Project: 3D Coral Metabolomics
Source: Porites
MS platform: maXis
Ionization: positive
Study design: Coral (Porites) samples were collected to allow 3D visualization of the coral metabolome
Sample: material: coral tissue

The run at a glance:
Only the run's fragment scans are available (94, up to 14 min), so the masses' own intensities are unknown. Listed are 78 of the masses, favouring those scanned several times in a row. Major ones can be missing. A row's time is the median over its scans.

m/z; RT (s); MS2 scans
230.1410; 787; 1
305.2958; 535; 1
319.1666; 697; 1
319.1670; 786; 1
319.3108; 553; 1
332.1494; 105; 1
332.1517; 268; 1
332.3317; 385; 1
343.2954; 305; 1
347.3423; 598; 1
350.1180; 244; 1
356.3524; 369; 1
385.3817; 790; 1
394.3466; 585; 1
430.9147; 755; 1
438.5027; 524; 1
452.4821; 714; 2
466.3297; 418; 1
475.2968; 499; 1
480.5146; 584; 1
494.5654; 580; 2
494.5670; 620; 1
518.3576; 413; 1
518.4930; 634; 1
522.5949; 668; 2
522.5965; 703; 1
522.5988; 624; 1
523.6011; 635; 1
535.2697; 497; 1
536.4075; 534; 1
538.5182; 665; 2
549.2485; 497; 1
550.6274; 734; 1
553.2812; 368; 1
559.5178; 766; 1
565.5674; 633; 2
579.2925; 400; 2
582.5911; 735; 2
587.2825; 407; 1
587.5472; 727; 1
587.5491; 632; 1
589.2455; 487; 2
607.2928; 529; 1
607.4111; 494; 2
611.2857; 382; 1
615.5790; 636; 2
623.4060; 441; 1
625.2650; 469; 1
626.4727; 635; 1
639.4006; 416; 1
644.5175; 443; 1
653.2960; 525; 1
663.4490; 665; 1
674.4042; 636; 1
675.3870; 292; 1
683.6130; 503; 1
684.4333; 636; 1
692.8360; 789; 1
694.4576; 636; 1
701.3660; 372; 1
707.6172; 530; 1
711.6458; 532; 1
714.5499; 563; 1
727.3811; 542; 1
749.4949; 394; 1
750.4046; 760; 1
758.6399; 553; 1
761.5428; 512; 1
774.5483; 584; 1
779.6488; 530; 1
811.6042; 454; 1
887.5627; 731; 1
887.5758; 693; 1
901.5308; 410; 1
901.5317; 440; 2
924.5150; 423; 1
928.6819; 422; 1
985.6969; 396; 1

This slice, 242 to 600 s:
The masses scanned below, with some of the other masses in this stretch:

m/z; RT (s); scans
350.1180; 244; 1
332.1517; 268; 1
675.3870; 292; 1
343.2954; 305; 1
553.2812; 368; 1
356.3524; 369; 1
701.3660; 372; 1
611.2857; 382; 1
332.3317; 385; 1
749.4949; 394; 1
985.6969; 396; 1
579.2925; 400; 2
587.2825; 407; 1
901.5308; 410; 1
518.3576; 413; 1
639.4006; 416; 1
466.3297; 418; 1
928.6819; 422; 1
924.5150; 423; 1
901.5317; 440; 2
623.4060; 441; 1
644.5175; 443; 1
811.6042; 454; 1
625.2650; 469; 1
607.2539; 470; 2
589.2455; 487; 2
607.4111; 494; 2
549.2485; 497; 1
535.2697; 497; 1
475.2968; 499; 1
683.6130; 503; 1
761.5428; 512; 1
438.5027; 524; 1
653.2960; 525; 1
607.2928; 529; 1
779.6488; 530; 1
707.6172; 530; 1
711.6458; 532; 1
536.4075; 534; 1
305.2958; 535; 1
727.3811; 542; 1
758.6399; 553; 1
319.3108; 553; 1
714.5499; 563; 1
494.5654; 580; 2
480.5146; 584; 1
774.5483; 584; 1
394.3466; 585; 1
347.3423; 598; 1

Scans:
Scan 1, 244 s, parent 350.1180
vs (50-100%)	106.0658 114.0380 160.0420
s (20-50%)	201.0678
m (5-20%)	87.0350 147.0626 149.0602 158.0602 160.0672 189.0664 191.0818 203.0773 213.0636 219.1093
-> [M+H]+ of C16H19N3O4S; a weak lead is Ampicillin, CC1(C)SC2C(NC(=O)C(N)c3ccccc3)C(=O)N2C1C(=O)O or something close to it. Estimated probability 0.57.
Fragment ions: 106.0658 = C7H8N+; 114.0380 = C5H8NS+; 149.0602 = C9H9O2+; 158.0602 = C10H8NO+; 160.0420 = C6H10NO2S+; 189.0664 = C10H9N2O2+; 191.0818 = C10H11N2O2+; 201.0678 = C8H13N2O2S+

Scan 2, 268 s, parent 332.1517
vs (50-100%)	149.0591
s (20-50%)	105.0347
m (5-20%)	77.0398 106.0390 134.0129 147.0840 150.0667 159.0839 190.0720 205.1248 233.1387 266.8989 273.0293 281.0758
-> Best ion formula, uncertain: C18H22NO5+. A better scan would help confirm this. Estimated probability 0.73.
Fragment ions: 77.0398 = C6H5+; 105.0347 = C7H5O+; 149.0591 = C9H9O2+; 190.0720 = C7H12NO5+
Structure candidates for C18H18O5 [M+NH4]+, most likely first: Diethylene glycol dibenzoate, O=C(OCCOCCOC(=O)c1ccccc1)c1ccccc1 27%; none of these 73%

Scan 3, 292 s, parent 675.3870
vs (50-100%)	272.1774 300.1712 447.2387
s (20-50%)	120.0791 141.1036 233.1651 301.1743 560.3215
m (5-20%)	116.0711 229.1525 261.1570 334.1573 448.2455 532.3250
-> Best ion formula, uncertain: C37H51N6O6+. Estimated probability 0.58.
Fragment ions: 116.0711 = C5H10NO2+; 141.1036 = C7H13N2O+; 233.1651 = C14H21N2O+; 261.1570 = C10H21N4O4+; 300.1712 = C17H22N3O2+; 560.3215 = C32H42N5O4+
Structure candidates for C37H50N6O6 [M+H]+, most likely first: CCC(C)C(NC(=O)C(Cc1c[nH]c2ccccc12)NC(=O)C(CC(C)C)NC(=O)C(N)Cc1ccccc1)C(=O)N1CCCC1C(=O)O (in silico) 11%; none of these 89%

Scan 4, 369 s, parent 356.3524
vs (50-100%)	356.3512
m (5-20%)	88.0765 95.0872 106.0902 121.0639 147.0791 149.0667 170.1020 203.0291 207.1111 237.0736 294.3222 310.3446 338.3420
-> Ion formula C22H46NO2+; adduct and structure open.

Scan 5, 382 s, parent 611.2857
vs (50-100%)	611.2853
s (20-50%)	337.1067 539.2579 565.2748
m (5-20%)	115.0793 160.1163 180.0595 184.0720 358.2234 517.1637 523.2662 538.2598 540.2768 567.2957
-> Best ion formula, uncertain: C35H39N4O6+. Estimated probability 0.70.
Fragment ions: 184.0720 = C7H10N3O3+; 538.2598 = C34H36NO5+ loss of CH3N3O; 539.2579 = C33H35N2O5+ loss of C2H4N2O; 540.2768 = C34H38NO5+ loss of CHN3O; 567.2957 = C34H39N4O4+ loss of CO2; 611.2853 = C35H39N4O6+ (precursor)

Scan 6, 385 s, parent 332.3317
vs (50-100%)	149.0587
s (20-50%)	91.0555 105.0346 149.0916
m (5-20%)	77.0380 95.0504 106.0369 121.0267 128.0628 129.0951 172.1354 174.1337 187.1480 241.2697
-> Mass differences fit C3H9NO2 to 241.2697. Small ions: 95.0504 C6H7O+, 91.0555 C7H7+. Possible markers: 91.0555 (benzyl or tropylium).

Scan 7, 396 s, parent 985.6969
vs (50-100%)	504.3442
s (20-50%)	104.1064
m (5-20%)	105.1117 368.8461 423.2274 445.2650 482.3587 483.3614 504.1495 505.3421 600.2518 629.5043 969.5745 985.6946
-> Small ions: 104.1064 C5H14NO+. Possible markers: 104.1064 (choline).

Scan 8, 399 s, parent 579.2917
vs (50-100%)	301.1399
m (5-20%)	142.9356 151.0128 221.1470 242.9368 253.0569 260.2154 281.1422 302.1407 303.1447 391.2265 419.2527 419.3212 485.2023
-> Best ion formula, uncertain: C32H44NaO8+. A better scan would help confirm this. Estimated probability 0.72.
Fragment ions: 301.1399 = C16H22NaO4+; 419.2527 = C26H36NaO3+

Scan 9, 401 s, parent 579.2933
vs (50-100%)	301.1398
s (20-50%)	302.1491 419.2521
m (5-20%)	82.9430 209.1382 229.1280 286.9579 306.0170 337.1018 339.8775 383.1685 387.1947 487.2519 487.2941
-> Best ion formula, uncertain: C32H44NaO8+. Estimated probability 0.56.
Fragment ions: 209.1382 = C9H21O5+; 301.1398 = C16H22NaO4+; 387.1947 = C24H28NaO3+; 487.2519 = C31H35O5+

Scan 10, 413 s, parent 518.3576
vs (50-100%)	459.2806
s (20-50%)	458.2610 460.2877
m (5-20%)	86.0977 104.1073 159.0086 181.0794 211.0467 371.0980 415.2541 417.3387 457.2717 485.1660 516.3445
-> Best ion formula, uncertain: C25H54NNaO6P+. Another ion of the same compound would help confirm this.

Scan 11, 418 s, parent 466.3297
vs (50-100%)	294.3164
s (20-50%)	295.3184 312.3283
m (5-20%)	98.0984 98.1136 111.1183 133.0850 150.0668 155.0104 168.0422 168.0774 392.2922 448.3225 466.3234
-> Likely the lipid LPE O-18:1 (C23H48NO6P, [M+H]+). Estimated probability 0.75.
Fragment ions: 155.0104 = C3H8O5P+; 168.0422 = C4H11NO4P+; 168.0774 = C5H15NO3P+; 294.3164 = C20H40N+; 312.3283 = C20H42NO+; 392.2922 = C20H43NO4P+ loss of C3H6O2

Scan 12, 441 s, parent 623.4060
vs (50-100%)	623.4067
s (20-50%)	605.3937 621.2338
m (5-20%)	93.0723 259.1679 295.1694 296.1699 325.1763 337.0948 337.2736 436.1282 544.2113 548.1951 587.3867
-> Mass differences fit H2O to 605.3937, 2 H2O to 587.3867.

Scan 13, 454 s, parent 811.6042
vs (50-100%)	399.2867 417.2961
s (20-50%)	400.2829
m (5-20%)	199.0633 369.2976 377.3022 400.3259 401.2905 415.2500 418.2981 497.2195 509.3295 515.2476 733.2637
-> Ion formula C48H84NaO8+; adduct and structure open. A better scan would help confirm this. Estimated probability 0.95.
Fragment ions: 415.2500 = C25H35O5+; 417.2961 = C24H42NaO4+

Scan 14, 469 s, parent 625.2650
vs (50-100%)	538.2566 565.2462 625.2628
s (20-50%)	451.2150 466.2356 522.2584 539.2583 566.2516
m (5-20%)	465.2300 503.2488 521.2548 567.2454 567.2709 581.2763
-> Best ion formula, uncertain: C35H37N4O7+. Estimated probability 0.84.
Fragment ions: 565.2462 = C33H33N4O5+ loss of C2H4O2; 567.2454 = C34H35N2O6+ loss of CH2N2O; 581.2763 = C34H37N4O5+ loss of CO2; 625.2628 = C35H37N4O7+ (precursor)

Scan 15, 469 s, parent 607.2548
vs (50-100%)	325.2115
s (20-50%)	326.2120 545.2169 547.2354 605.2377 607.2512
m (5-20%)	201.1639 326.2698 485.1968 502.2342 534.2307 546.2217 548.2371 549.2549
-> Best ion formula, uncertain: C35H35N4O6+.

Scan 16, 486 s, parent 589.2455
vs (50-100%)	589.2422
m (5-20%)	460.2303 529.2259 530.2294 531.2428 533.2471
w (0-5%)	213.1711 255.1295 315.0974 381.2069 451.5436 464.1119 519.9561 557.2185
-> Mass differences fit CH4O to 557.2185, C2H4O2 to 529.2259.

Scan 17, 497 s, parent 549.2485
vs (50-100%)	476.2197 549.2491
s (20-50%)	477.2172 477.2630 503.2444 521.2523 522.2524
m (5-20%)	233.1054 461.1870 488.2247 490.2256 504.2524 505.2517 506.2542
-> Mass differences fit CO to 521.2523, CH2O2 to 503.2444. Ranked ion formulas (unconfirmed): C33H33N4O4+, score 0.32.

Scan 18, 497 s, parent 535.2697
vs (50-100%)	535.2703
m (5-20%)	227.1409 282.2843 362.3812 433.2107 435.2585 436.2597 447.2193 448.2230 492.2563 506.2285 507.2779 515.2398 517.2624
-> Mass differences fit H2O to 517.2624, CO to 507.2779.

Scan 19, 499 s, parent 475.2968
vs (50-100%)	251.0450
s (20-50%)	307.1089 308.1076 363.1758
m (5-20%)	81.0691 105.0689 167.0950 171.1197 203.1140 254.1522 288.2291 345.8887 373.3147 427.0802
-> Best ion formula, uncertain: C28H44O4P+.

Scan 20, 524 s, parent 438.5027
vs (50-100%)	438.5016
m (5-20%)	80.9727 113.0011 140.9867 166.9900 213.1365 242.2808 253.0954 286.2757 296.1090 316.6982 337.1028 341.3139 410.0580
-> Best ion formula, uncertain: C30H64N+. A better scan would help confirm this.

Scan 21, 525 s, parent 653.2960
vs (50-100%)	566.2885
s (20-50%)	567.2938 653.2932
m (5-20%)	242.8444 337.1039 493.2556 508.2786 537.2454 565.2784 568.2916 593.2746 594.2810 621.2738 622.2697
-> Best ion formula, uncertain: C37H41N4O7+. Estimated probability 0.60.
Fragment ions: 493.2556 = C30H37O6+; 565.2784 = C34H37N4O4+ loss of C3H4O3; 593.2746 = C35H37N4O5+ loss of C2H4O2; 621.2738 = C36H37N4O6+ loss of CH4O; 653.2932 = C37H41N4O7+ (precursor)

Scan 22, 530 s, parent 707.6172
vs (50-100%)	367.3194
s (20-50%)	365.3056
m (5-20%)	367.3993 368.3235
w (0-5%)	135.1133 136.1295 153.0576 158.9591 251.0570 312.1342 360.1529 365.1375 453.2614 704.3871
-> Best ion formula, uncertain: C44H83O6+.
Fragment ions: 365.3056 = C23H41O3+; 367.3194 = C23H43O3+

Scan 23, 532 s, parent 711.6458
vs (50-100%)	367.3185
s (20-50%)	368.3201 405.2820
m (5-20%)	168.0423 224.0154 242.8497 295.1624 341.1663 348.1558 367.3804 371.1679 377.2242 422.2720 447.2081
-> Best ion formula, uncertain: C42H88NaO6+. A better scan would help confirm this. Much of the strong signal is not assigned to this ion.

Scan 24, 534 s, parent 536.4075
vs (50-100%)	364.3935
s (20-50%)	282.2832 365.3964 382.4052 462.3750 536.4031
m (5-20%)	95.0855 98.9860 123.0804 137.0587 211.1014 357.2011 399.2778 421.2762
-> Small ions: 95.0855 C7H11+.

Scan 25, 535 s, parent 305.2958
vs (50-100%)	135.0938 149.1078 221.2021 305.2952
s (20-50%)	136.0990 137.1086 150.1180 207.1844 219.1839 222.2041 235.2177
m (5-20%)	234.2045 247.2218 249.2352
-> Best ion formula, uncertain: C20H37N2+. Estimated probability 0.60.
Fragment ions: 137.1086 = C8H13N2+; 149.1078 = C9H13N2+; 207.1844 = C13H23N2+ loss of C7H14; 219.1839 = C14H23N2+ loss of C6H14; 221.2021 = C14H25N2+ loss of C6H12; 235.2177 = C15H27N2+ loss of C5H10; 305.2952 = C20H37N2+ (precursor)
Structure candidates for C20H36N2 [M+H]+, most likely first: 77PPD, CC(C)CCC(C)Nc1ccc(NC(C)CCC(C)C)cc1 29%; none of these 71%

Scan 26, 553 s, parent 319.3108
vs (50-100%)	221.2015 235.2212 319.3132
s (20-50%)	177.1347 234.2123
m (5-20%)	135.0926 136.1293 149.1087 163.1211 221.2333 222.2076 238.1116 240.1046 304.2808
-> Best ion formula, uncertain: C21H39N2+. Much of the strong signal is not assigned to this ion.

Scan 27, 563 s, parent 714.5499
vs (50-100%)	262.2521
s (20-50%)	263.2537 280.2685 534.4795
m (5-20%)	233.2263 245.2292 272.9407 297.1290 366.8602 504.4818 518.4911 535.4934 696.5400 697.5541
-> Likely the lipid HexCer 34:2;O3 (C40H75NO9, [M+H]+). Estimated probability 0.79.
Fragment ions: 233.2263 = C17H29+; 262.2521 = C18H32N+; 518.4911 = C34H64NO2+; 696.5400 = C40H74NO8+ loss of H2O

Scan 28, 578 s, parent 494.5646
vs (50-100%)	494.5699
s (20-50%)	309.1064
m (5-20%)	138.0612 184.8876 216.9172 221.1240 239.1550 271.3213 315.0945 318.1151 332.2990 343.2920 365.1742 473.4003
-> Best ion formula, uncertain: C34H72N+. A better scan would help confirm this.

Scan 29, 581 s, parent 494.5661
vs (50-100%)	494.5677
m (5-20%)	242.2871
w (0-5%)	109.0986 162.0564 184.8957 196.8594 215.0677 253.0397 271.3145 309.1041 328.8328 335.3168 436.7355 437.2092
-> Best ion formula, uncertain: C34H72N+. A better scan would help confirm this.

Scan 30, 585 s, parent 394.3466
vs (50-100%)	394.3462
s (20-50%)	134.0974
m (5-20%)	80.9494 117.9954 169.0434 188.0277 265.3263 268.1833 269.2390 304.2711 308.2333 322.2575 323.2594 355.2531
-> Best ion formula, uncertain: C28H44N+.

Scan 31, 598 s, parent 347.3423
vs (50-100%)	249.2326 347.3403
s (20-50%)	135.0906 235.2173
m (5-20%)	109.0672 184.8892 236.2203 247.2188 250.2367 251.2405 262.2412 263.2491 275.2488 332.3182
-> Best ion formula, uncertain: C23H43N2+. Estimated probability 0.58.
Fragment ions: 135.0906 = C8H11N2+; 235.2173 = C15H27N2+; 247.2188 = C16H27N2+; 249.2326 = C16H29N2+ loss of C7H14; 263.2491 = C17H31N2+ loss of C6H12; 275.2488 = C18H31N2+ loss of C5H12; 347.3403 = C23H43N2+ (precursor)

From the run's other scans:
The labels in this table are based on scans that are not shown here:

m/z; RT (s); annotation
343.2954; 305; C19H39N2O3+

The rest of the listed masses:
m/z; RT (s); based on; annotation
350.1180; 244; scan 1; tentatively Ampicillin or an isomer, C16H19N3O4S [M+H]+
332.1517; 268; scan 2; tentatively C18H22NO5+
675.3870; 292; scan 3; tentatively C37H51N6O6+
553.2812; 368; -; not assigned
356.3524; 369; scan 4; probably C22H46NO2+
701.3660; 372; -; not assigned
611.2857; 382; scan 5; tentatively C35H39N4O6+
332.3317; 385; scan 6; not assigned
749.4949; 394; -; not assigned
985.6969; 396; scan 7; not assigned
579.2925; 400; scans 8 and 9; tentatively C32H44NaO8+
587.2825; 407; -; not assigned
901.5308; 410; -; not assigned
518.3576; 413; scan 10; tentatively C25H54NNaO6P+
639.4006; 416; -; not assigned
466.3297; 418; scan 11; likely LPE O-18:1, C23H48NO6P [M+H]+
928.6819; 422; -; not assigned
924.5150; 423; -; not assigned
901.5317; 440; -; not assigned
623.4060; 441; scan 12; not assigned
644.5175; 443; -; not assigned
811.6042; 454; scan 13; probably C48H84NaO8+
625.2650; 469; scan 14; tentatively C35H37N4O7+
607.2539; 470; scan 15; tentatively C35H35N4O6+
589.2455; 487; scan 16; not assigned
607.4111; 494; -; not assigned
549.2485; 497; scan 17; not assigned
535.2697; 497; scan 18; not assigned
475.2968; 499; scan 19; tentatively C28H44O4P+
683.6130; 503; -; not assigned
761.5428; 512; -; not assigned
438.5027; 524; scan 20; tentatively C30H64N+
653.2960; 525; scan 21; tentatively C37H41N4O7+
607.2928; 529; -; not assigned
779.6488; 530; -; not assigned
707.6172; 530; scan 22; tentatively C44H83O6+
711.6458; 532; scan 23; tentatively C42H88NaO6+ (the spectrum may be mixed)
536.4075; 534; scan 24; not assigned
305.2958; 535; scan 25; tentatively C20H37N2+
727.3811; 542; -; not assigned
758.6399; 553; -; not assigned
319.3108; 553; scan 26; tentatively C21H39N2+ (the spectrum may be mixed)
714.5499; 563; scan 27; likely HexCer 34:2;O3, C40H75NO9 [M+H]+
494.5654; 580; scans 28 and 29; tentatively C34H72N+
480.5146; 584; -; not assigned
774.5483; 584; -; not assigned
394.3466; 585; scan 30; tentatively C28H44N+
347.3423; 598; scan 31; tentatively C23H43N2+